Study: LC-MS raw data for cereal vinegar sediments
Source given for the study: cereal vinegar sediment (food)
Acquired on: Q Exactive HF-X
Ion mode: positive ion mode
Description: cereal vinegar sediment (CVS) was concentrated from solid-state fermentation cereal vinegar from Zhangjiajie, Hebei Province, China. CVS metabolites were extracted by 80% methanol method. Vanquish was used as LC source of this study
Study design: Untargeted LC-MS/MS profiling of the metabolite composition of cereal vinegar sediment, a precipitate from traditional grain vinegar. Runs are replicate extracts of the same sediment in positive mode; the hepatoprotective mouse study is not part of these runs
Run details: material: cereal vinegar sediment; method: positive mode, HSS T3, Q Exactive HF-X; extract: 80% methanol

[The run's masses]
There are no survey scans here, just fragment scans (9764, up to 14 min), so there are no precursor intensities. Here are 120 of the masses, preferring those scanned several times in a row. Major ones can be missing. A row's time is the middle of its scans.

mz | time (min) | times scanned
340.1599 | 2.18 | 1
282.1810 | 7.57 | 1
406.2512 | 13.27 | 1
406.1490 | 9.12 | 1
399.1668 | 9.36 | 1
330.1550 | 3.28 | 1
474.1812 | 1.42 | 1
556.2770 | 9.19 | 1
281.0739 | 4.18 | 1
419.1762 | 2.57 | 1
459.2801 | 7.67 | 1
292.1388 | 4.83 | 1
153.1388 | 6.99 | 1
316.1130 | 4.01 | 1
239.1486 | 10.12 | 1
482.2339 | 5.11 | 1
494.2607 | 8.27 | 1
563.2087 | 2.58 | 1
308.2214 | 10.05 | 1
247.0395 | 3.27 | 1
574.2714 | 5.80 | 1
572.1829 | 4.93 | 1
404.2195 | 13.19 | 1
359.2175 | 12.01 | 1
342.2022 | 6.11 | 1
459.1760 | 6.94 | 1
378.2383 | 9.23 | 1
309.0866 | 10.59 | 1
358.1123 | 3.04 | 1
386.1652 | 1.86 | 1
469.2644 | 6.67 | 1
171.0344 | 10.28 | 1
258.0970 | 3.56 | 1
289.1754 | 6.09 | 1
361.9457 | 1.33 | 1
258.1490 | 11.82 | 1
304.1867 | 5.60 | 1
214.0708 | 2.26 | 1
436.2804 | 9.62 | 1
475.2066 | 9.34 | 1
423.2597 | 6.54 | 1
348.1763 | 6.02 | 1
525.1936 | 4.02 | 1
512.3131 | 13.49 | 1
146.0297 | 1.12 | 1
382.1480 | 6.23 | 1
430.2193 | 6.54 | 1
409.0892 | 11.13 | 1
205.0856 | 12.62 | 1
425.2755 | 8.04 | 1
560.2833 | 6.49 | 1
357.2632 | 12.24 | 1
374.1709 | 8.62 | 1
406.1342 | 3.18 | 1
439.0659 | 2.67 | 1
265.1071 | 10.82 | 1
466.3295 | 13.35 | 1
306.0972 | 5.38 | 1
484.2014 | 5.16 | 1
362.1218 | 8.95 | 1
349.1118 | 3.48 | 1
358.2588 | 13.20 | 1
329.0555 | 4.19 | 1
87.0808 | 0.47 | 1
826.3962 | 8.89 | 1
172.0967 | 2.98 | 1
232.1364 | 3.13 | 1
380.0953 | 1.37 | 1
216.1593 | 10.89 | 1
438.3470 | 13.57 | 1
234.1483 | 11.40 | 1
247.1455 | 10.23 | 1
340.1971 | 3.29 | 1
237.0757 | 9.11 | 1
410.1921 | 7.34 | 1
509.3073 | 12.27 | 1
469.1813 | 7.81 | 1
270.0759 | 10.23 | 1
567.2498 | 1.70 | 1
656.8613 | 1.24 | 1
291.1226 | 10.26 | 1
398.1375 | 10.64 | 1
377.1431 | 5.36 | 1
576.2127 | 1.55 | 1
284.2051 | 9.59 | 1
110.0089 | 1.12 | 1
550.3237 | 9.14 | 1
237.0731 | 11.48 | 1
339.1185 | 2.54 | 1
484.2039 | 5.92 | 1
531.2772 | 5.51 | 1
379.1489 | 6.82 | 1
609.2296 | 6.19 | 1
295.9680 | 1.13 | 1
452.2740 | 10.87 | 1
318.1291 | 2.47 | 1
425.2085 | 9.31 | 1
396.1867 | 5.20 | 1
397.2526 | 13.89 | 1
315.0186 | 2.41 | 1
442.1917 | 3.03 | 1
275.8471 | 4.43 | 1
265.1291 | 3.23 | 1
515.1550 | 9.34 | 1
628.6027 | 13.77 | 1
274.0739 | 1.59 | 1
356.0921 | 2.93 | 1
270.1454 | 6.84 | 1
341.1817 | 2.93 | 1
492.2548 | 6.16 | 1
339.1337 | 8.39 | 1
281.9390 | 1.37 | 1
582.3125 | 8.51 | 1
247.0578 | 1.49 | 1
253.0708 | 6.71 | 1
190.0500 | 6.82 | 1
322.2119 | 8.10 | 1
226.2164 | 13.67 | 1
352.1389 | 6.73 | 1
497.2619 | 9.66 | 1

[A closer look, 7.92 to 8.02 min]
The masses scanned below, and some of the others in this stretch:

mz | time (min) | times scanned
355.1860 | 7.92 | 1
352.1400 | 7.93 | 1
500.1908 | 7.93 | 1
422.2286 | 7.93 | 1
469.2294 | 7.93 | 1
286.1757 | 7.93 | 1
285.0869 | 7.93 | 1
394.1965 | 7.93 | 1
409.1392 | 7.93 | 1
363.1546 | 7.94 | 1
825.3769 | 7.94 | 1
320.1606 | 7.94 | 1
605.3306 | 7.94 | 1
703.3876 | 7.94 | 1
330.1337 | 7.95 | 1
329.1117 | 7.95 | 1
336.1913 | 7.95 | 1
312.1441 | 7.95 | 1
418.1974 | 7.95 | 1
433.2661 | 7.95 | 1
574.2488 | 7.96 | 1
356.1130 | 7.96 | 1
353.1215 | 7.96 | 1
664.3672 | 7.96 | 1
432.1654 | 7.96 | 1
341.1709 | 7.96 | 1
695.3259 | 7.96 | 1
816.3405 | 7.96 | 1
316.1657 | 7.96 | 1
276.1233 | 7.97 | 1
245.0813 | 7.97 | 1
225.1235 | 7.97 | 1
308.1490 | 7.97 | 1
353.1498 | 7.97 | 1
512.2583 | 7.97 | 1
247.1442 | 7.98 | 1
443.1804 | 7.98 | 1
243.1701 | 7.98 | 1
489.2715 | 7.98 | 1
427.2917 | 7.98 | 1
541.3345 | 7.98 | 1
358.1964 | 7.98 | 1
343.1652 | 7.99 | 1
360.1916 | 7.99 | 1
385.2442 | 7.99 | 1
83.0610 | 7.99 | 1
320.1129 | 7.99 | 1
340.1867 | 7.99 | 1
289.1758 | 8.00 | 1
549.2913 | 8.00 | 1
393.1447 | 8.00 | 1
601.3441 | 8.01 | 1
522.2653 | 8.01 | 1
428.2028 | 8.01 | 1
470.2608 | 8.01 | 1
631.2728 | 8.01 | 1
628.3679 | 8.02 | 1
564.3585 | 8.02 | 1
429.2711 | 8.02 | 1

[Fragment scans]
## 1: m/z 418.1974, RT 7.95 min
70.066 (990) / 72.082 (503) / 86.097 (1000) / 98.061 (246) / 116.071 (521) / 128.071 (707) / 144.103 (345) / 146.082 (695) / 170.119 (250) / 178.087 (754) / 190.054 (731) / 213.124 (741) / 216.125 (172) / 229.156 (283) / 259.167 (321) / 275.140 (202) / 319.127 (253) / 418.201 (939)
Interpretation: Ion C21H28N3O6+, likely [M+H]+ of C21H27N3O6; structure open. Confidence 0.94.
Fragment ions: 70.066 = C4H8N+ | 72.082 = C4H10N+ | 86.097 = C5H12N+ | 98.061 = C5H8NO+ | 116.071 = C5H10NO2+ | 128.071 = C6H10NO2+ | 144.103 = C7H14NO2+ | 146.082 = C6H12NO3+ | 170.119 = C9H16NO2+ | 178.087 = C10H12NO2+ | 213.124 = C10H17N2O3+ | 216.125 = C10H18NO4+ | 229.156 = C11H21N2O3+ | 259.167 = C12H23N2O4+ | 275.140 = C15H19N2O3+ | 418.201 = C21H28N3O6+ precursor

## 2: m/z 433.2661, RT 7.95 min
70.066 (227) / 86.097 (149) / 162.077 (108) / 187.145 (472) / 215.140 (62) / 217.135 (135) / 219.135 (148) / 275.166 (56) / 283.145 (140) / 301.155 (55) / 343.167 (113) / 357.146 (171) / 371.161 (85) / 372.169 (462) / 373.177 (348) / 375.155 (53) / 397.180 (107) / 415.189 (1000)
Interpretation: Ion formula probably C19H37N4O7+. Another ion of the same compound would help confirm this. Much of the strong signal is not assigned to this ion.

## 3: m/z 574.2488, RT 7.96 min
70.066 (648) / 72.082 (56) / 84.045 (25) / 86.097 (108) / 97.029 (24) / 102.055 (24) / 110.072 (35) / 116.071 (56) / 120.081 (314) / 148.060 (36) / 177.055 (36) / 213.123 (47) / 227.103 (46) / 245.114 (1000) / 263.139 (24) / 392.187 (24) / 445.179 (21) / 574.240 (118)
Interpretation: Small ions: 120.081 C8H10N+, 116.071 C5H10NO2+, 86.097 C5H12N+, 72.082 C4H10N+, 70.066 C4H8N+. No formula scored well. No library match.

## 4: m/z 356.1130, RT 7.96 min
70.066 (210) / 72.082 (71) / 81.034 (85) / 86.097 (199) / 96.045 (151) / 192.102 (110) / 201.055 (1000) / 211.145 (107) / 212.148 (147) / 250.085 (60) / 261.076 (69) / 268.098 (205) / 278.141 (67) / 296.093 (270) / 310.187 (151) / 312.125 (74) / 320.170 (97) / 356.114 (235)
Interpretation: Formula only (level 4): C19H17NO6, [M+H]+.
Fragment ions: 70.066 = C4H8N+ | 72.082 = C4H10N+ | 81.034 = C5H5O+ | 96.045 = C5H6NO+ | 192.102 = C11H14NO2+ | 201.055 = C12H9O3+ | 268.098 = C16H14NO3+ (loss of C3H4O3) | 296.093 = C17H14NO4+ (loss of C2H4O2) | 312.125 = C18H18NO4+ (loss of CO2) | 356.114 = C19H18NO6+ precursor

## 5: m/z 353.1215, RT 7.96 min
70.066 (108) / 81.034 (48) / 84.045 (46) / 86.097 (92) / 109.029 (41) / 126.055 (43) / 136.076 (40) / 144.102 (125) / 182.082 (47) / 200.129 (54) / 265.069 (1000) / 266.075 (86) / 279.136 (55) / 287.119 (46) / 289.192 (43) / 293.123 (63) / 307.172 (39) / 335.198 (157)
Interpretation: Small ions: 144.102 C7H14NO2+, 86.097 C5H12N+, 70.066 C4H8N+. No formula scored well. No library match.

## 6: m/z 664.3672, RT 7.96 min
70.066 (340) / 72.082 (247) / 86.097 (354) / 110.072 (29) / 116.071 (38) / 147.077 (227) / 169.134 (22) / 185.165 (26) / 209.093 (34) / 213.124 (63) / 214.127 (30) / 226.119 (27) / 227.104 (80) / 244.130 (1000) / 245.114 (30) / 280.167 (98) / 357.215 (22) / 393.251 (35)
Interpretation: Ion C31H50N7O9+, likely [M+H]+ of C31H49N7O9; structure open. Confidence 0.88.
Fragment ions: 70.066 = C4H8N+ | 72.082 = C4H10N+ | 86.097 = C5H12N+ | 147.077 = C5H11N2O3+ | 213.124 = C10H17N2O3+ | 227.104 = C10H15N2O4+ | 244.130 = C10H18N3O4+ | 280.167 = C14H22N3O3+

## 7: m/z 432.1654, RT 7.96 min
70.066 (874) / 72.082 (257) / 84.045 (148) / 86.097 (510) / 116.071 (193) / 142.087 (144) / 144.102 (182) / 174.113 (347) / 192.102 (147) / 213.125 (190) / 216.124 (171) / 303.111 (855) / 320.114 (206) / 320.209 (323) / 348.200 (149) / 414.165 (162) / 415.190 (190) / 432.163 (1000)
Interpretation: Small ions: 174.113 C8H16NO3+, 142.087 C7H12NO2+, 116.071 C5H10NO2+, 86.097 C5H12N+, 84.045 C4H6NO+, 72.082 C4H10N+, 70.066 C4H8N+. No formula scored well. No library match.

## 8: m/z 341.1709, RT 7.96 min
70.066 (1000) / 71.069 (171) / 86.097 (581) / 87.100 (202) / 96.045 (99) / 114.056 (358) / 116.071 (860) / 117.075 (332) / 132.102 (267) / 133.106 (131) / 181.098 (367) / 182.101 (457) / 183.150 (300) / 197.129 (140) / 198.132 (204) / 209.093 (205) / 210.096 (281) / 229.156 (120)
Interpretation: Ion C16H25N2O6+, likely [M+H]+ of C16H24N2O6; structure open. Confidence 0.77.
Fragment ions: 70.066 = C4H8N+ | 86.097 = C5H12N+ | 96.045 = C5H6NO+ | 114.056 = C5H8NO2+ | 116.071 = C5H10NO2+ | 132.102 = C6H14NO2+ | 181.098 = C9H13N2O2+ | 183.150 = C10H19N2O+ | 197.129 = C10H17N2O2+ | 209.093 = C10H13N2O3+ | 229.156 = C11H21N2O3+

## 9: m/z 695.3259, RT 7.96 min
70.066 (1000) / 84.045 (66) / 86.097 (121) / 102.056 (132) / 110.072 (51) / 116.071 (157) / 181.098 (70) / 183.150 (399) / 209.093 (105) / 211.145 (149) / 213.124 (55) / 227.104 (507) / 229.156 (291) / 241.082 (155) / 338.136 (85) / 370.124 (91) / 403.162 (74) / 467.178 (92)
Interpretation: Small ions: 116.071 C5H10NO2+, 110.072 C5H8N3+, 102.056 C4H8NO2+, 86.097 C5H12N+, 84.045 C4H6NO+, 70.066 C4H8N+. No formula scored well. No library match.

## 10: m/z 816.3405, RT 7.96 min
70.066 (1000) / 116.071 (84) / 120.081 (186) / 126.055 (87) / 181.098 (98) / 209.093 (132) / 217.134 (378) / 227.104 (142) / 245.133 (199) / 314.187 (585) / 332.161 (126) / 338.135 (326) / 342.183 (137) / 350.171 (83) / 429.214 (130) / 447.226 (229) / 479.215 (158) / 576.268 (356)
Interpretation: Small ions: 126.055 C6H8NO2+, 120.081 C8H10N+, 116.071 C5H10NO2+, 70.066 C4H8N+. No formula scored well. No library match.

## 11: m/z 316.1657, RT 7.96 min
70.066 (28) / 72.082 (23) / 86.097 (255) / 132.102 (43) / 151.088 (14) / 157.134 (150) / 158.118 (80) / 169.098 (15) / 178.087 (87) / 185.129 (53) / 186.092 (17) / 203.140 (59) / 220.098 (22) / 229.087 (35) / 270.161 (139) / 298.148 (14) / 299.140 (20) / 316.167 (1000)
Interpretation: Ion C17H22N3O3+, likely [M+H]+ of C17H21N3O3; structure open. Confidence 0.96. Class: Carboxylic acids and derivatives.
Fragment ions: 70.066 = C4H8N+ | 72.082 = C4H10N+ | 86.097 = C5H12N+ | 132.102 = C6H14NO2+ | 151.088 = C8H11N2O+ | 157.134 = C8H17N2O+ | 158.118 = C8H16NO2+ | 169.098 = C8H13N2O2+ | 178.087 = C10H12NO2+ | 185.129 = C9H17N2O2+ | 186.092 = C12H12NO+ | 220.098 = C12H14NO3+ (loss of C5H8N2) | 229.087 = C14H13O3+ (loss of C3H9N3) | 270.161 = C16H20N3O+ (loss of CH2O2) | 299.140 = C17H19N2O3+ (loss of NH3) | 316.167 = C17H22N3O3+ precursor

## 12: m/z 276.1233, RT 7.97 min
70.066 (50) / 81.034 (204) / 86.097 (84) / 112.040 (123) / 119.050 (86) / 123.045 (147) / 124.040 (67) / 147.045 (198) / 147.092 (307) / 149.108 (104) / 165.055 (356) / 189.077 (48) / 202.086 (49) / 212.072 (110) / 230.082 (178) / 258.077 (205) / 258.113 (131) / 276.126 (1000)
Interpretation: The ion is C15H18NO4+. May be an in-source fragment. Confidence 1.00.
Fragment ions: 70.066 = C4H8N+ | 81.034 = C5H5O+ | 86.097 = C5H12N+ | 112.040 = C5H6NO2+ | 119.050 = C8H7O+ | 123.045 = C7H7O2+ | 124.040 = C6H6NO2+ | 147.045 = C9H7O2+ | 165.055 = C9H9O3+ | 202.086 = C12H12NO2+ (loss of C3H6O2) | 212.072 = C13H10NO2+ | 230.082 = C13H12NO3+ (loss of C2H6O) | 258.113 = C15H16NO3+ (loss of H2O) | 276.126 = C15H18NO4+ precursor

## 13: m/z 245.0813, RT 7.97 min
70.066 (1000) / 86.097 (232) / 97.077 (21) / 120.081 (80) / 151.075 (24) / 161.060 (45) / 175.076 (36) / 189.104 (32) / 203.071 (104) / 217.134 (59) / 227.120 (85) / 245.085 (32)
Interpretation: Neutral losses: C2H2O to 203.071. Small ions: 86.097 C5H12N+, 70.066 C4H8N+. No formula scored well. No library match.

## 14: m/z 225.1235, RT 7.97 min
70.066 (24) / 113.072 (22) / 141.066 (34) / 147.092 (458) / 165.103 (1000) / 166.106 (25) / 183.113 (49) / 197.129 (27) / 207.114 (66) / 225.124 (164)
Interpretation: Ion C11H17N2O3+, likely [M+H]+ of C11H16N2O3; structure open. Confidence 0.93.
Fragment ions: 147.092 = C9H11N2+ (loss of C2H6O3) | 165.103 = C9H13N2O+ (loss of C2H4O2) | 183.113 = C9H15N2O2+ (loss of C2H2O) | 207.114 = C11H15N2O2+ (loss of H2O) | 225.124 = C11H17N2O3+ precursor

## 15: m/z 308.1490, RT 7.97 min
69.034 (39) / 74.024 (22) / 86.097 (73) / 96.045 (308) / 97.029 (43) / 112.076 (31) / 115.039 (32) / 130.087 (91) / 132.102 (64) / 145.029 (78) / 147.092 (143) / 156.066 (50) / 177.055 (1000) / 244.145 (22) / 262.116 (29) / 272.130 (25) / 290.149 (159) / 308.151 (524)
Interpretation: Ion C16H22NO5+, likely [M+H]+ of C16H21NO5; structure open. Confidence 0.89.
Fragment ions: 86.097 = C5H12N+ | 96.045 = C5H6NO+ | 97.029 = C5H5O2+ | 130.087 = C6H12NO2+ | 132.102 = C6H14NO2+ | 145.029 = C9H5O2+ | 156.066 = C7H10NO3+ | 177.055 = C10H9O3+ | 308.151 = C16H22NO5+ precursor

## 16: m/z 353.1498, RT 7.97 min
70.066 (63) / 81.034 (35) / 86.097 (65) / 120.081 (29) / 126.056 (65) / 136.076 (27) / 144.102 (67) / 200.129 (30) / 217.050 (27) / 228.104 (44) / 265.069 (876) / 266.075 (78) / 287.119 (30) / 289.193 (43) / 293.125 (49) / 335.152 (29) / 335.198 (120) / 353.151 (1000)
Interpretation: Small ions: 144.102 C7H14NO2+, 126.056 C6H8NO2+, 86.097 C5H12N+, 70.066 C4H8N+. No formula scored well. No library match.

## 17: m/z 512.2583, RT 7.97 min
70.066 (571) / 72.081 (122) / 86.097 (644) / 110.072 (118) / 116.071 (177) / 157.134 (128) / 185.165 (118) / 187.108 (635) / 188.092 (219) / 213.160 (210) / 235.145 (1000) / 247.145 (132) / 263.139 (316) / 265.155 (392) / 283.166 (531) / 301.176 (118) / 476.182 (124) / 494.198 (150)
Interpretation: Small ions: 157.134 C8H17N2O+, 116.071 C5H10NO2+, 110.072 C5H8N3+, 86.097 C5H12N+, 72.081 C4H10N+, 70.066 C4H8N+. No formula scored well. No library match.

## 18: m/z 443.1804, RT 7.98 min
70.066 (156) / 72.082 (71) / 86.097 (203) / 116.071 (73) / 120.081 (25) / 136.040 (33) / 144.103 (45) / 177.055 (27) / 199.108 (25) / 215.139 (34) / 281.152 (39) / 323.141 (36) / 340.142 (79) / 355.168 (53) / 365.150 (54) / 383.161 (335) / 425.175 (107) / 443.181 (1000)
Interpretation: Ion C23H27N2O7+, likely [M+H]+ of C23H26N2O7; structure open. Confidence 0.84.
Fragment ions: 70.066 = C4H8N+ | 72.082 = C4H10N+ | 86.097 = C5H12N+ | 116.071 = C5H10NO2+ | 120.081 = C8H10N+ | 136.040 = C7H6NO2+ | 144.103 = C7H14NO2+ | 177.055 = C10H9O3+ | 199.108 = C9H15N2O3+ | 215.139 = C10H19N2O3+ | 323.141 = C19H19N2O3+ | 340.142 = C19H20N2O4+• | 365.150 = C21H21N2O4+ (loss of C2H6O3) | 383.161 = C21H23N2O5+ (loss of C2H4O2) | 443.181 = C23H27N2O7+ precursor

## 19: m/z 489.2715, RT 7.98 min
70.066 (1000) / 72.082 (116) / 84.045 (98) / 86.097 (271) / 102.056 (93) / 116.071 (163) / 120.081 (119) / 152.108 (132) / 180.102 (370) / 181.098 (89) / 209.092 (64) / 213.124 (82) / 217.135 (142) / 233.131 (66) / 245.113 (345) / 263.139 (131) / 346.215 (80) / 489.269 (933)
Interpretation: Small ions: 152.108 C9H14NO+, 120.081 C8H10N+, 116.071 C5H10NO2+, 102.056 C4H8NO2+, 86.097 C5H12N+, 84.045 C4H6NO+, 72.082 C4H10N+, 70.066 C4H8N+. No formula scored well. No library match.

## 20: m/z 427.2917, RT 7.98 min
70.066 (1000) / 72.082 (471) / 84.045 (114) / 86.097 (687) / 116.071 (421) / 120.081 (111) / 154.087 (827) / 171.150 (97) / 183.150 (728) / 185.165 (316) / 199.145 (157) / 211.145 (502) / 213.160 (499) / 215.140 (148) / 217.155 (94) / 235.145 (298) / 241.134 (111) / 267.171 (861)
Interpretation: Ion formula probably C21H39N4O5+. The call may need more than this one scan. Confidence 0.56.
Fragment ions: 70.066 = C4H8N+ | 72.082 = C4H10N+ | 84.045 = C4H6NO+ | 86.097 = C5H12N+ | 116.071 = C5H10NO2+ | 120.081 = C8H10N+ | 154.087 = C8H12NO2+ | 171.150 = C9H19N2O+ | 183.150 = C10H19N2O+ | 185.165 = C10H21N2O+ | 199.145 = C10H19N2O2+ | 211.145 = C11H19N2O2+ | 213.160 = C11H21N2O2+ | 215.140 = C10H19N2O3+ | 217.155 = C10H21N2O3+ | 235.145 = C13H19N2O2+ | 267.171 = C14H23N2O3+

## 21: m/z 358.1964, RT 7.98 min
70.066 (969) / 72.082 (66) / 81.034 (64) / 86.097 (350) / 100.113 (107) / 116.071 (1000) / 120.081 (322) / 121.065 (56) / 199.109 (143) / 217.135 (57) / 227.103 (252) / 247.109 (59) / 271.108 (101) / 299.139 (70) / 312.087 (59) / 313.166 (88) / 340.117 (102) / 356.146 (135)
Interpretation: Ion C16H28N3O6+, likely [M+H]+ of C16H27N3O6; structure open. Confidence 0.72.
Fragment ions: 70.066 = C4H8N+ | 72.082 = C4H10N+ | 81.034 = C5H5O+ | 86.097 = C5H12N+ | 100.113 = C6H14N+ | 116.071 = C5H10NO2+ | 120.081 = C8H10N+ | 121.065 = C8H9O+ | 199.109 = C9H15N2O3+ | 217.135 = C13H17N2O+ | 227.103 = C10H15N2O4+ | 247.109 = C13H15N2O3+

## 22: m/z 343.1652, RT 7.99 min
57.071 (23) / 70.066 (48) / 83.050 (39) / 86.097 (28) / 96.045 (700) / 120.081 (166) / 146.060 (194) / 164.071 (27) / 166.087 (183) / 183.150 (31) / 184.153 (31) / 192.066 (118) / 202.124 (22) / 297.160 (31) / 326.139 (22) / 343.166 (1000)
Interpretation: The ion is C19H23N2O4+. Confidence 0.99. Class: Carboxylic acids and derivatives.
Fragment ions: 70.066 = C4H8N+ | 83.050 = C5H7O+ | 96.045 = C5H6NO+ | 120.081 = C8H10N+ | 146.060 = C9H8NO+ | 166.087 = C9H12NO2+ | 192.066 = C10H10NO3+ | 297.160 = C18H21N2O2+ (loss of CH2O2) | 343.166 = C19H23N2O4+ precursor

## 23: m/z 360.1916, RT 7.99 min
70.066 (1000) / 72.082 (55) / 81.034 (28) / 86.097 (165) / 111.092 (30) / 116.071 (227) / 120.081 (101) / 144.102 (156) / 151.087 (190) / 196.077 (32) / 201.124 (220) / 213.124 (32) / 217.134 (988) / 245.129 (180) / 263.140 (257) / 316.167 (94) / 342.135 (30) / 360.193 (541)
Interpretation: The ion is C19H26N3O4+. Confidence 1.00. Class: Polypeptides.
Fragment ions: 70.066 = C4H8N+ | 72.082 = C4H10N+ | 86.097 = C5H12N+ | 116.071 = C5H10NO2+ | 120.081 = C8H10N+ | 144.102 = C7H14NO2+ | 151.087 = C8H11N2O+ | 201.124 = C9H17N2O3+ | 217.134 = C13H17N2O+ | 245.129 = C14H17N2O2+ | 263.140 = C14H19N2O3+ (loss of C5H7NO) | 316.167 = C17H22N3O3+ (loss of C2H4O) | 360.193 = C19H26N3O4+ precursor

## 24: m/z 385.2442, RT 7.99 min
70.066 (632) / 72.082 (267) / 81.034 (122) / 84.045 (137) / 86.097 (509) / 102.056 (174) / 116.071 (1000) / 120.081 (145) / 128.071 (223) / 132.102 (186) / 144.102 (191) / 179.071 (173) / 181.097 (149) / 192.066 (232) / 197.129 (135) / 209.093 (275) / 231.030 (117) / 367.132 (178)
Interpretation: Ion C18H33N4O5+, likely [M+H]+ of C18H32N4O5; structure open. Confidence 0.74.
Fragment ions: 70.066 = C4H8N+ | 72.082 = C4H10N+ | 81.034 = C5H5O+ | 84.045 = C4H6NO+ | 86.097 = C5H12N+ | 102.056 = C4H8NO2+ | 116.071 = C5H10NO2+ | 120.081 = C8H10N+ | 128.071 = C6H10NO2+ | 132.102 = C6H14NO2+ | 144.102 = C7H14NO2+ | 179.071 = C10H11O3+ | 181.097 = C9H13N2O2+ | 192.066 = C10H10NO3+ | 197.129 = C10H17N2O2+ | 209.093 = C10H13N2O3+

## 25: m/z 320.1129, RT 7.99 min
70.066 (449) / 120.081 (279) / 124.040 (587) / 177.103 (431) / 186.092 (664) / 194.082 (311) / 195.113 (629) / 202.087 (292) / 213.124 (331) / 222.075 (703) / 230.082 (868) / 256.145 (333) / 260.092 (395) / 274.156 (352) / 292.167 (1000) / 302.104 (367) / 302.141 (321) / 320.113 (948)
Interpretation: Ion C16H18NO6+, likely [M+H]+ of C16H17NO6; structure open. Confidence 0.84.
Fragment ions: 70.066 = C4H8N+ | 120.081 = C8H10N+ | 124.040 = C6H6NO2+ | 186.092 = C12H12NO+ | 194.082 = C10H12NO3+ | 202.087 = C12H12NO2+ | 230.082 = C13H12NO3+ (loss of C3H6O3) | 302.104 = C16H16NO5+ (loss of H2O) | 320.113 = C16H18NO6+ precursor

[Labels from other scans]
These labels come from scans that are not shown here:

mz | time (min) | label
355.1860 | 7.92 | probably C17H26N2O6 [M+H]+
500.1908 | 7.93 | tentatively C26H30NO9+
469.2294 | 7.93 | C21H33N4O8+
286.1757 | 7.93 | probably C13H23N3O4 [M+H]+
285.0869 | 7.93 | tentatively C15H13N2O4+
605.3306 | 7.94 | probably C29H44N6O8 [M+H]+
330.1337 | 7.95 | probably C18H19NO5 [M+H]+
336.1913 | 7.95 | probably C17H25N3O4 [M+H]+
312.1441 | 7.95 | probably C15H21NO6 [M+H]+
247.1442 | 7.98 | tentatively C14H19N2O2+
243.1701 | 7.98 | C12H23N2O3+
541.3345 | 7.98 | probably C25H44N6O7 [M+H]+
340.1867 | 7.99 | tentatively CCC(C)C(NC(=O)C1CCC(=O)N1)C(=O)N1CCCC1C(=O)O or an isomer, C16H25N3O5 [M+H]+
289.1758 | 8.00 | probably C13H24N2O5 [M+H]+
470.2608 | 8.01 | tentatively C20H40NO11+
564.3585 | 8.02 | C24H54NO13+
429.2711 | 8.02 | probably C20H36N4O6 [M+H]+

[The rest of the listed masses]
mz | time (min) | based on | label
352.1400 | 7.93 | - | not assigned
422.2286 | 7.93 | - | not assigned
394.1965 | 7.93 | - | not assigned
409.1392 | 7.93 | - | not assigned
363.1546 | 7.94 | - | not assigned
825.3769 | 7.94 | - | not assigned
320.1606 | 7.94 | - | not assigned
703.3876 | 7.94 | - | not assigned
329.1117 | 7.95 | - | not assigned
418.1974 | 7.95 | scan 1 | probably C21H27N3O6 [M+H]+
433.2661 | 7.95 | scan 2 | tentatively C19H37N4O7+ (the spectrum may be mixed)
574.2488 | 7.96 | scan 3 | not assigned
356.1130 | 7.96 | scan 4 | probably C19H17NO6 [M+H]+
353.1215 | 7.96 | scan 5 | not assigned
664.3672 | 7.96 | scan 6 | probably C31H49N7O9 [M+H]+
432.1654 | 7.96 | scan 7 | not assigned
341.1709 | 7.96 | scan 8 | probably C16H24N2O6 [M+H]+
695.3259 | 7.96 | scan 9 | not assigned
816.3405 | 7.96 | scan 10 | not assigned
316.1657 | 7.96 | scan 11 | probably C17H21N3O3 [M+H]+
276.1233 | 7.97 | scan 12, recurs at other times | C15H18NO4+ (perhaps background, or a peak's tail)
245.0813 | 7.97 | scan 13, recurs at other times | not assigned (perhaps background, or a peak's tail)
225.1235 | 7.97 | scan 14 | probably C11H16N2O3 [M+H]+
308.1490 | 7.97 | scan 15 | probably C16H21NO5 [M+H]+
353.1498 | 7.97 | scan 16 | not assigned
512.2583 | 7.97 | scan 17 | not assigned
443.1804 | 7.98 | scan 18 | probably C23H26N2O7 [M+H]+
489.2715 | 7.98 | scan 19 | not assigned
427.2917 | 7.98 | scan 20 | tentatively C21H39N4O5+
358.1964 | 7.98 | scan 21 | probably C16H27N3O6 [M+H]+
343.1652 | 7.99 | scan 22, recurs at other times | C19H23N2O4+ (perhaps background, or a peak's tail)
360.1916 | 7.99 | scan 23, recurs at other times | C19H26N3O4+ (perhaps background, or a peak's tail)
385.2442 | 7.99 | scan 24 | probably C18H32N4O5 [M+H]+
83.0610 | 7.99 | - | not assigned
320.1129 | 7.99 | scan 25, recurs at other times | probably C16H17NO6 [M+H]+ (perhaps background, or a peak's tail)
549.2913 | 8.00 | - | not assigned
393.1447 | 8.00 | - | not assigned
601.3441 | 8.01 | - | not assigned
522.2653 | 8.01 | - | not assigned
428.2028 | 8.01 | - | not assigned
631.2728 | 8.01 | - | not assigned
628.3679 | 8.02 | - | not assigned